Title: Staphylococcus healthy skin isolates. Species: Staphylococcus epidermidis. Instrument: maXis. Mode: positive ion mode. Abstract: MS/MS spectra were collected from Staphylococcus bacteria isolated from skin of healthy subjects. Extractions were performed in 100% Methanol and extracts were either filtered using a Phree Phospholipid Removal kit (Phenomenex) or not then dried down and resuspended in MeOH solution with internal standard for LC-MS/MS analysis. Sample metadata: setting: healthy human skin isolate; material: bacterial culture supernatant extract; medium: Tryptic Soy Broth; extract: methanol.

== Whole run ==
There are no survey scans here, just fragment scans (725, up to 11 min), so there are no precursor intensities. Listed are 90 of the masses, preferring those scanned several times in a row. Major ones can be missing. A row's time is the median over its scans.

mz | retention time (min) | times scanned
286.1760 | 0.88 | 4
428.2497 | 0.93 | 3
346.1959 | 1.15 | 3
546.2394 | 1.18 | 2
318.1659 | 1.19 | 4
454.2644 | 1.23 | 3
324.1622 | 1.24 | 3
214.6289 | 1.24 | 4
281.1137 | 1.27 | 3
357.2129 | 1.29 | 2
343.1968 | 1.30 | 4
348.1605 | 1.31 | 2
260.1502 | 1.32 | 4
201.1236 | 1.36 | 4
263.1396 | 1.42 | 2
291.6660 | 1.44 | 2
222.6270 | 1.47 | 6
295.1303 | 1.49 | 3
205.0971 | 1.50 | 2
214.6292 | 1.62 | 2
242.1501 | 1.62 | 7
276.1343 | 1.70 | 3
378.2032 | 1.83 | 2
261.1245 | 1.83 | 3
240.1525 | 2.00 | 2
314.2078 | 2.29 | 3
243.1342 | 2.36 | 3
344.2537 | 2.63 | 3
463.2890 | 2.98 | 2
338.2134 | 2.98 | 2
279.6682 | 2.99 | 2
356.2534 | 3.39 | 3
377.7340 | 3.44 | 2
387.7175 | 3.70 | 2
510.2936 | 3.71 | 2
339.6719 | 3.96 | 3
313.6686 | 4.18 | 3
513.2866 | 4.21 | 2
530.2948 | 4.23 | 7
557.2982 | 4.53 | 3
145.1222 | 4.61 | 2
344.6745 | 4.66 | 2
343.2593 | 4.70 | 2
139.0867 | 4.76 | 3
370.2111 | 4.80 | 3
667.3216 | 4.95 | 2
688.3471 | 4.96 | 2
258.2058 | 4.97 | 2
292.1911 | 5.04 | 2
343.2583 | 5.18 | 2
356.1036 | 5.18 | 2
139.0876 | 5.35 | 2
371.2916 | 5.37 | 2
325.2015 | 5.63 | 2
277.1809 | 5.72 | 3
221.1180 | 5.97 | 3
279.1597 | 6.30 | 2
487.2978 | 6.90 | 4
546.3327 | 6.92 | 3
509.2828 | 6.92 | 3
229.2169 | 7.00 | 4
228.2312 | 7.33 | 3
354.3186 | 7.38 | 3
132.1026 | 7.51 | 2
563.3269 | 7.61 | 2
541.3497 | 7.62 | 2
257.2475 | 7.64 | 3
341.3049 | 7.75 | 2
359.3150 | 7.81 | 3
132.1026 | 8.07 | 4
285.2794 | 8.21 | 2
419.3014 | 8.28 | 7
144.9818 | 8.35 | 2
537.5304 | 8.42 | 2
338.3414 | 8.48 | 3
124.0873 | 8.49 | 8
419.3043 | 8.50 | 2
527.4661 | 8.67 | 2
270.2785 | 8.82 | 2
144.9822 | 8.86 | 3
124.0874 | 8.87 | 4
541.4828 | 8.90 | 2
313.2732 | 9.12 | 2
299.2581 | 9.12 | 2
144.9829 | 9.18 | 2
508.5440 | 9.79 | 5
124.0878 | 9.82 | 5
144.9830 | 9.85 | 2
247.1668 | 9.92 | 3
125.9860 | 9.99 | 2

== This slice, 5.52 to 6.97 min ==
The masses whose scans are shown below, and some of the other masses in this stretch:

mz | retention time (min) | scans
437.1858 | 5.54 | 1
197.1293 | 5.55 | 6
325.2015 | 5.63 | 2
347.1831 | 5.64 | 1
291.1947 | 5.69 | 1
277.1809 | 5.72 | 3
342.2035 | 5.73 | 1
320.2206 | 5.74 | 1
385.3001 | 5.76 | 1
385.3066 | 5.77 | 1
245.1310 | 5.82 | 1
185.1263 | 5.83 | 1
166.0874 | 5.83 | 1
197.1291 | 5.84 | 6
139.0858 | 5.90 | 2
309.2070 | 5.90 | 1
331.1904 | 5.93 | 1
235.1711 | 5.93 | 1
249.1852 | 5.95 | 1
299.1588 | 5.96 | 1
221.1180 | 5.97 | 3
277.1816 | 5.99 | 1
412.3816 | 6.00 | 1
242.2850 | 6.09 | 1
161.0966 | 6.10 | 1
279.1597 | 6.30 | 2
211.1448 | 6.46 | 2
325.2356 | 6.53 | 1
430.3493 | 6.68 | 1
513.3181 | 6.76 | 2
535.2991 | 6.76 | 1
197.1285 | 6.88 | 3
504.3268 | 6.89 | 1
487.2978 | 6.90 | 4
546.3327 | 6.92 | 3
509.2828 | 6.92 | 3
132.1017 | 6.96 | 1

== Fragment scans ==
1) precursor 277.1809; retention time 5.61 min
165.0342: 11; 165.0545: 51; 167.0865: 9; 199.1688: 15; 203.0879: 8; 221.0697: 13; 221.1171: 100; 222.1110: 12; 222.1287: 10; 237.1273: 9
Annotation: Best ion formula, uncertain: C17H25O3+. A better scan would help confirm this. Confidence 0.78.
Annotated peaks: 221.1171 C13H17O3+ loss of C4H8 | 165.0545 C9H9O3+

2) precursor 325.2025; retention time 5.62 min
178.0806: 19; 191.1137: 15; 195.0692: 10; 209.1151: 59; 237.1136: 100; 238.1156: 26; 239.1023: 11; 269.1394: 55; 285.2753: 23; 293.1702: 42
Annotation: C18H29O5+; most likely C18H28O5 as [M+H]+. No structure assigned. A better scan would help confirm this. Confidence 0.76.
Annotated peaks: 269.1394 C14H21O5+ loss of C4H8 | 237.1136 C13H17O4+ loss of C5H12O | 209.1151 C12H17O3+

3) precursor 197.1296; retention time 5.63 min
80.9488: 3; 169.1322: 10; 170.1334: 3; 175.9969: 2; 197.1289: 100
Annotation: C10H17N2O2+; most likely C10H16N2O2 as [M+H]+. No structure assigned. A better scan would help confirm this. Confidence 0.79.
Annotated peaks: 197.1289 precursor | 169.1322 C9H17N2O+ loss of CO

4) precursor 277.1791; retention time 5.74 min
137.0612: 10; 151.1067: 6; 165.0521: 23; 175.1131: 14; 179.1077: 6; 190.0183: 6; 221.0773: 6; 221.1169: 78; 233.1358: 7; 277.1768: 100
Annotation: Best ion formula, uncertain: C17H25O3+. Confidence 0.79.
Annotated peaks: 277.1768 precursor | 221.1169 C13H17O3+ loss of C4H8 | 179.1077 C11H15O2+ loss of C6H10O | 175.1131 C12H15O+ | 137.0612 C8H9O2+
Ranked candidates for C17H24O3 [M+H]+: CCCCC(=O)c1c(O)cc(O)c(CC=C(C)C)c1C: 0.10 | COc1c(O)c(CC=C(C)C)cc2c1CCC(C)(C)O2: 0.03 | something else: 0.87

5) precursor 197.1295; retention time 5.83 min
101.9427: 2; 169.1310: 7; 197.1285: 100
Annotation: Best ion formula, uncertain: C10H17N2O2+. A better scan would help confirm this.

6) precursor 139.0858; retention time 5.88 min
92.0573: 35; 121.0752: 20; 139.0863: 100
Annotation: C7H11N2O+; most likely C7H10N2O as [M+H]+. No structure assigned.

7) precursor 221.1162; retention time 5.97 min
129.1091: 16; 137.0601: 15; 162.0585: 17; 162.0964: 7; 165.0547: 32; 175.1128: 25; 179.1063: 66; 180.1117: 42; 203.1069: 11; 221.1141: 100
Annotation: C13H17O3+; most likely C13H16O3 as [M+H]+. No structure assigned. Confidence 0.78.
Annotated peaks: 203.1069 C13H15O2+ loss of H2O | 179.1063 C11H15O2+ loss of C2H2O | 175.1128 C12H15O+ loss of CH2O2 | 165.0547 C9H9O3+ loss of C4H8 | 137.0601 C8H9O2+ loss of C5H8O

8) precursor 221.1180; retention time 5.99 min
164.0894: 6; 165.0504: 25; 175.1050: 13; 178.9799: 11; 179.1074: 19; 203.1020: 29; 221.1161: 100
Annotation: The ion is C13H17O3+. A better scan would help confirm this.

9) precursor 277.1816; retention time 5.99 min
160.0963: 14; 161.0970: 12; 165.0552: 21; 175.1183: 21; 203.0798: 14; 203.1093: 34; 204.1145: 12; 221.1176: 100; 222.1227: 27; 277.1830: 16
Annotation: The ion is C17H25O3+. A better scan would help confirm this. Confidence 0.96.
Annotated peaks: 221.1176 C13H17O3+ loss of C4H8 | 165.0552 C9H9O3+ | 161.0970 C11H13O+

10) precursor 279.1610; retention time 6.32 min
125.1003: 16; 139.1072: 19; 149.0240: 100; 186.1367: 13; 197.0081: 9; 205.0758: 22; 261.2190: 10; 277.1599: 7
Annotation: C16H23O4+; most likely C16H22O4 as [M+H]+. No structure assigned. A better scan would help confirm this. Confidence 0.82.
Annotated peaks: 149.0240 C8H5O3+
Ranked candidates for C16H22O4 [M+H]+: Diisobutyl phthalate, CC(C)COC(=O)c1ccccc1C(=O)OCC(C)C: 0.10 | Octyl hydrogen phthalate, CCCCCCCCOC(=O)c1ccccc1C(=O)O: 0.06 | Butyl isobutyl phthalate, CCCCOC(=O)c1ccccc1C(=O)OCC(C)C: 0.05 | 1-O-ethyl 2-O-(2-ethylbutyl) benzene-1,2-dicarboxylate, CCOC(=O)c1ccccc1C(=O)OCC(CC)CC (in silico): 0.05 | Dibutyl phthalate, CCCCOC(=O)c1ccccc1C(=O)OCCCC: 0.05 | something else: 0.69

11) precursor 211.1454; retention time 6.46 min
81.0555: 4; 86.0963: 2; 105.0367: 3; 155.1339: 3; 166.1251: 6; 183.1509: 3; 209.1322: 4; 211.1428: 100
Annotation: Best ion formula, uncertain: C11H19N2O2+. A better scan would help confirm this.

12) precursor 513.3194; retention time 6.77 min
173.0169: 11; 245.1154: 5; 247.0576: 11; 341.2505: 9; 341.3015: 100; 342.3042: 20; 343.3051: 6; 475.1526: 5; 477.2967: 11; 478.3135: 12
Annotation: Likely the lipid LPG 18:0 (C24H49O9P, [M+H]+). Confidence 0.72.
Annotated peaks: 477.2967 C24H46O7P+ loss of 2 H2O | 341.3015 C21H41O3+

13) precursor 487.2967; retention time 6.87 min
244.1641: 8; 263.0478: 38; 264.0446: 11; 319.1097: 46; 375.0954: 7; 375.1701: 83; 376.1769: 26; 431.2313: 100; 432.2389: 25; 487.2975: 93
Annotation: [M+H]+ of C29H43O4P; best candidate, uncertain: CC(C)(C)c1cc2c(c(C(C)(C)C)c1)OP(=O)(O)Oc1c(cc(C(C)(C)C)cc1C(C)(C)C)C2. Confidence 0.55.
Annotated peaks: 487.2975 precursor | 431.2313 C25H36O4P+ loss of C4H8 | 375.1701 C21H28O4P+ | 319.1097 C17H20O4P+
Ranked candidates for C29H43O4P [M+H]+: CC(C)(C)c1cc2c(c(C(C)(C)C)c1)OP(=O)(O)Oc1c(cc(C(C)(C)C)cc1C(C)(C)C)C2: 0.55 | COP1(=O)Oc2c(cc(C(C)(C)C)cc2C(C)(C)C)-c2cc(C(C)(C)C)cc(C(C)(C)C)c2O1: 0.03 | CC(C)(C)c1cc(C(C)(C)C)c2cc1Cc1cc(c(C(C)(C)C)cc1C(C)(C)C)OP(=O)(O)O2: 0.03 | something else: 0.39

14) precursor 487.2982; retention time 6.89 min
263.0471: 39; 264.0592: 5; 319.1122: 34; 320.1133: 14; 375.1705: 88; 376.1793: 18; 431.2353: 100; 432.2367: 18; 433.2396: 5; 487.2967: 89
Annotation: [M+H]+ of C29H43O4P; best candidate, uncertain: CC(C)(C)c1cc2c(c(C(C)(C)C)c1)OP(=O)(O)Oc1c(cc(C(C)(C)C)cc1C(C)(C)C)C2. Confidence 0.56.
Annotated peaks: 487.2967 precursor | 431.2353 C25H36O4P+ loss of C4H8 | 375.1705 C21H28O4P+ | 319.1122 C17H20O4P+
Ranked candidates for C29H43O4P [M+H]+: CC(C)(C)c1cc2c(c(C(C)(C)C)c1)OP(=O)(O)Oc1c(cc(C(C)(C)C)cc1C(C)(C)C)C2: 0.56 | COP1(=O)Oc2c(cc(C(C)(C)C)cc2C(C)(C)C)-c2cc(C(C)(C)C)cc(C(C)(C)C)c2O1: 0.03 | CC(C)(C)c1cc(C(C)(C)C)c2cc1Cc1cc(c(C(C)(C)C)cc1C(C)(C)C)OP(=O)(O)O2: 0.03 | something else: 0.38

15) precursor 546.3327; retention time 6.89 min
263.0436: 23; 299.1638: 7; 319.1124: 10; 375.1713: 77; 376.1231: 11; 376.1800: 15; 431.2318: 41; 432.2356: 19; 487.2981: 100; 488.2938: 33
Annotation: Formula candidates: C30H48N3O4S+, score 0.15. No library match.

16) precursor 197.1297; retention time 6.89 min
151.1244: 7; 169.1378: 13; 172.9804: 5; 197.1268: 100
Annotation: Best ion formula, uncertain: C10H17N2O2+. A better scan would help confirm this.

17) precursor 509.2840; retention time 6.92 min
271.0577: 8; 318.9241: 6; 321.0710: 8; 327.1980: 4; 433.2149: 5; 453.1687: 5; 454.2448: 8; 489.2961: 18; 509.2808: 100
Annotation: Elutes with scan 13, and the two masses fit one molecule, C29H43O4P, as [M+H]+ there and [M+Na]+ here. So this ion is probably C29H43NaO4P+.

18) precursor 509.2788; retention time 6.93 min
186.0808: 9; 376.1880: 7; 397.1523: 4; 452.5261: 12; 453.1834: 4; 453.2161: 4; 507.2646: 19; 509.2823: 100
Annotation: Appears at about the same time as scan 13, and the two masses fit one molecule, C29H43O4P, as [M+H]+ there and [M+Na]+ here. So this ion is probably C29H43NaO4P+.

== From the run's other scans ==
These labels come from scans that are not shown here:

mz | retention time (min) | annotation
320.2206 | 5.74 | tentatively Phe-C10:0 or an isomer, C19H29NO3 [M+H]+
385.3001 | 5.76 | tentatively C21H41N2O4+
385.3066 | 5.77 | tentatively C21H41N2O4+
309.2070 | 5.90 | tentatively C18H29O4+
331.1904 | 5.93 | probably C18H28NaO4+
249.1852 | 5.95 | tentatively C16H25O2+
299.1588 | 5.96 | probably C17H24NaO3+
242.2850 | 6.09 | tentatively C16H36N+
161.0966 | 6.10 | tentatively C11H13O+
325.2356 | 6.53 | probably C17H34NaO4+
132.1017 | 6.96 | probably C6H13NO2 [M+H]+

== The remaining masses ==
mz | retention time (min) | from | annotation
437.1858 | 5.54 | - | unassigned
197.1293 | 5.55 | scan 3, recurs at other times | probably C10H16N2O2 [M+H]+ (perhaps background, or a peak's tail)
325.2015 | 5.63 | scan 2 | probably C18H28O5 [M+H]+
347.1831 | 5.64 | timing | probably [M+Na]+ of the molecule that gives 325.2015 (C18H28O5)
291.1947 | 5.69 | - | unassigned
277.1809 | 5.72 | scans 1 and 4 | tentatively C17H25O3+
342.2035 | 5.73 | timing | probably [M+Na]+ of the molecule that gives 320.2206 (tentatively Phe-C10:0 or an isomer)
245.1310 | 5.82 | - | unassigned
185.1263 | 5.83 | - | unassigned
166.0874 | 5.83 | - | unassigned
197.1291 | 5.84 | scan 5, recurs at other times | tentatively C10H17N2O2+ (perhaps background, or a peak's tail)
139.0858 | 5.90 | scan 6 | probably C7H10N2O [M+H]+
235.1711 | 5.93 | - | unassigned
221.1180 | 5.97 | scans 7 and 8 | probably C13H16O3 [M+H]+
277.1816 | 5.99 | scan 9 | probably C17H25O3+
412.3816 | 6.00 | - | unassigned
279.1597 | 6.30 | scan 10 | probably C16H22O4 [M+H]+
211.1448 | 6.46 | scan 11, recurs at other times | tentatively C11H19N2O2+ (perhaps background, or a peak's tail)
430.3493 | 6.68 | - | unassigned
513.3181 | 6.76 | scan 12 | likely LPG 18:0, C24H49O9P [M+H]+
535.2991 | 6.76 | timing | probably [M+Na]+ of the molecule that gives 513.3181 (likely LPG 18:0)
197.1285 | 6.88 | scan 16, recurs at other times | tentatively C10H17N2O2+ (perhaps background, or a peak's tail)
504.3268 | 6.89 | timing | probably [M+NH4]+ of the molecule that gives 487.2978 (C29H43O4P), usually a lab contaminant
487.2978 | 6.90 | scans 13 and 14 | tentatively CC(C)(C)c1cc2c(c(C(C)(C)C)c1)OP(=O)(O)Oc1c(cc(C(C)(C)C)cc1C(C)(C)C)C2, C29H43O4P [M+H]+, usually a lab contaminant
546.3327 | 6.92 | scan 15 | unassigned
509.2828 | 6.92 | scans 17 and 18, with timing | probably [M+Na]+ of the molecule that gives 487.2978 (C29H43O4P), usually a lab contaminant

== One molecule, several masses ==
- At 5.63 min, 2 masses probably come from one molecule, C18H28O5: 325.2015 [M+H]+ and 347.1831 [M+Na]+.
- At 5.74 min, 2 masses probably come from one molecule, tentatively Phe-C10:0 or an isomer (C19H29NO3): 320.2206 [M+H]+ and 342.2035 [M+Na]+.
- At 6.76 min, 2 masses probably come from one molecule, likely LPG 18:0 (C24H49O9P): 513.3181 [M+H]+ and 535.2991 [M+Na]+.
- At 6.90 min, 3 masses probably come from one molecule, tentatively CC(C)(C)c1cc2c(c(C(C)(C)C)c1)OP(=O)(O)Oc1c(cc(C(C)(C)C)cc1C(C)(C)C)C2 (C29H43O4P), usually a lab contaminant: 487.2978 [M+H]+, 509.2828 [M+Na]+ and 504.3268 [M+NH4]+.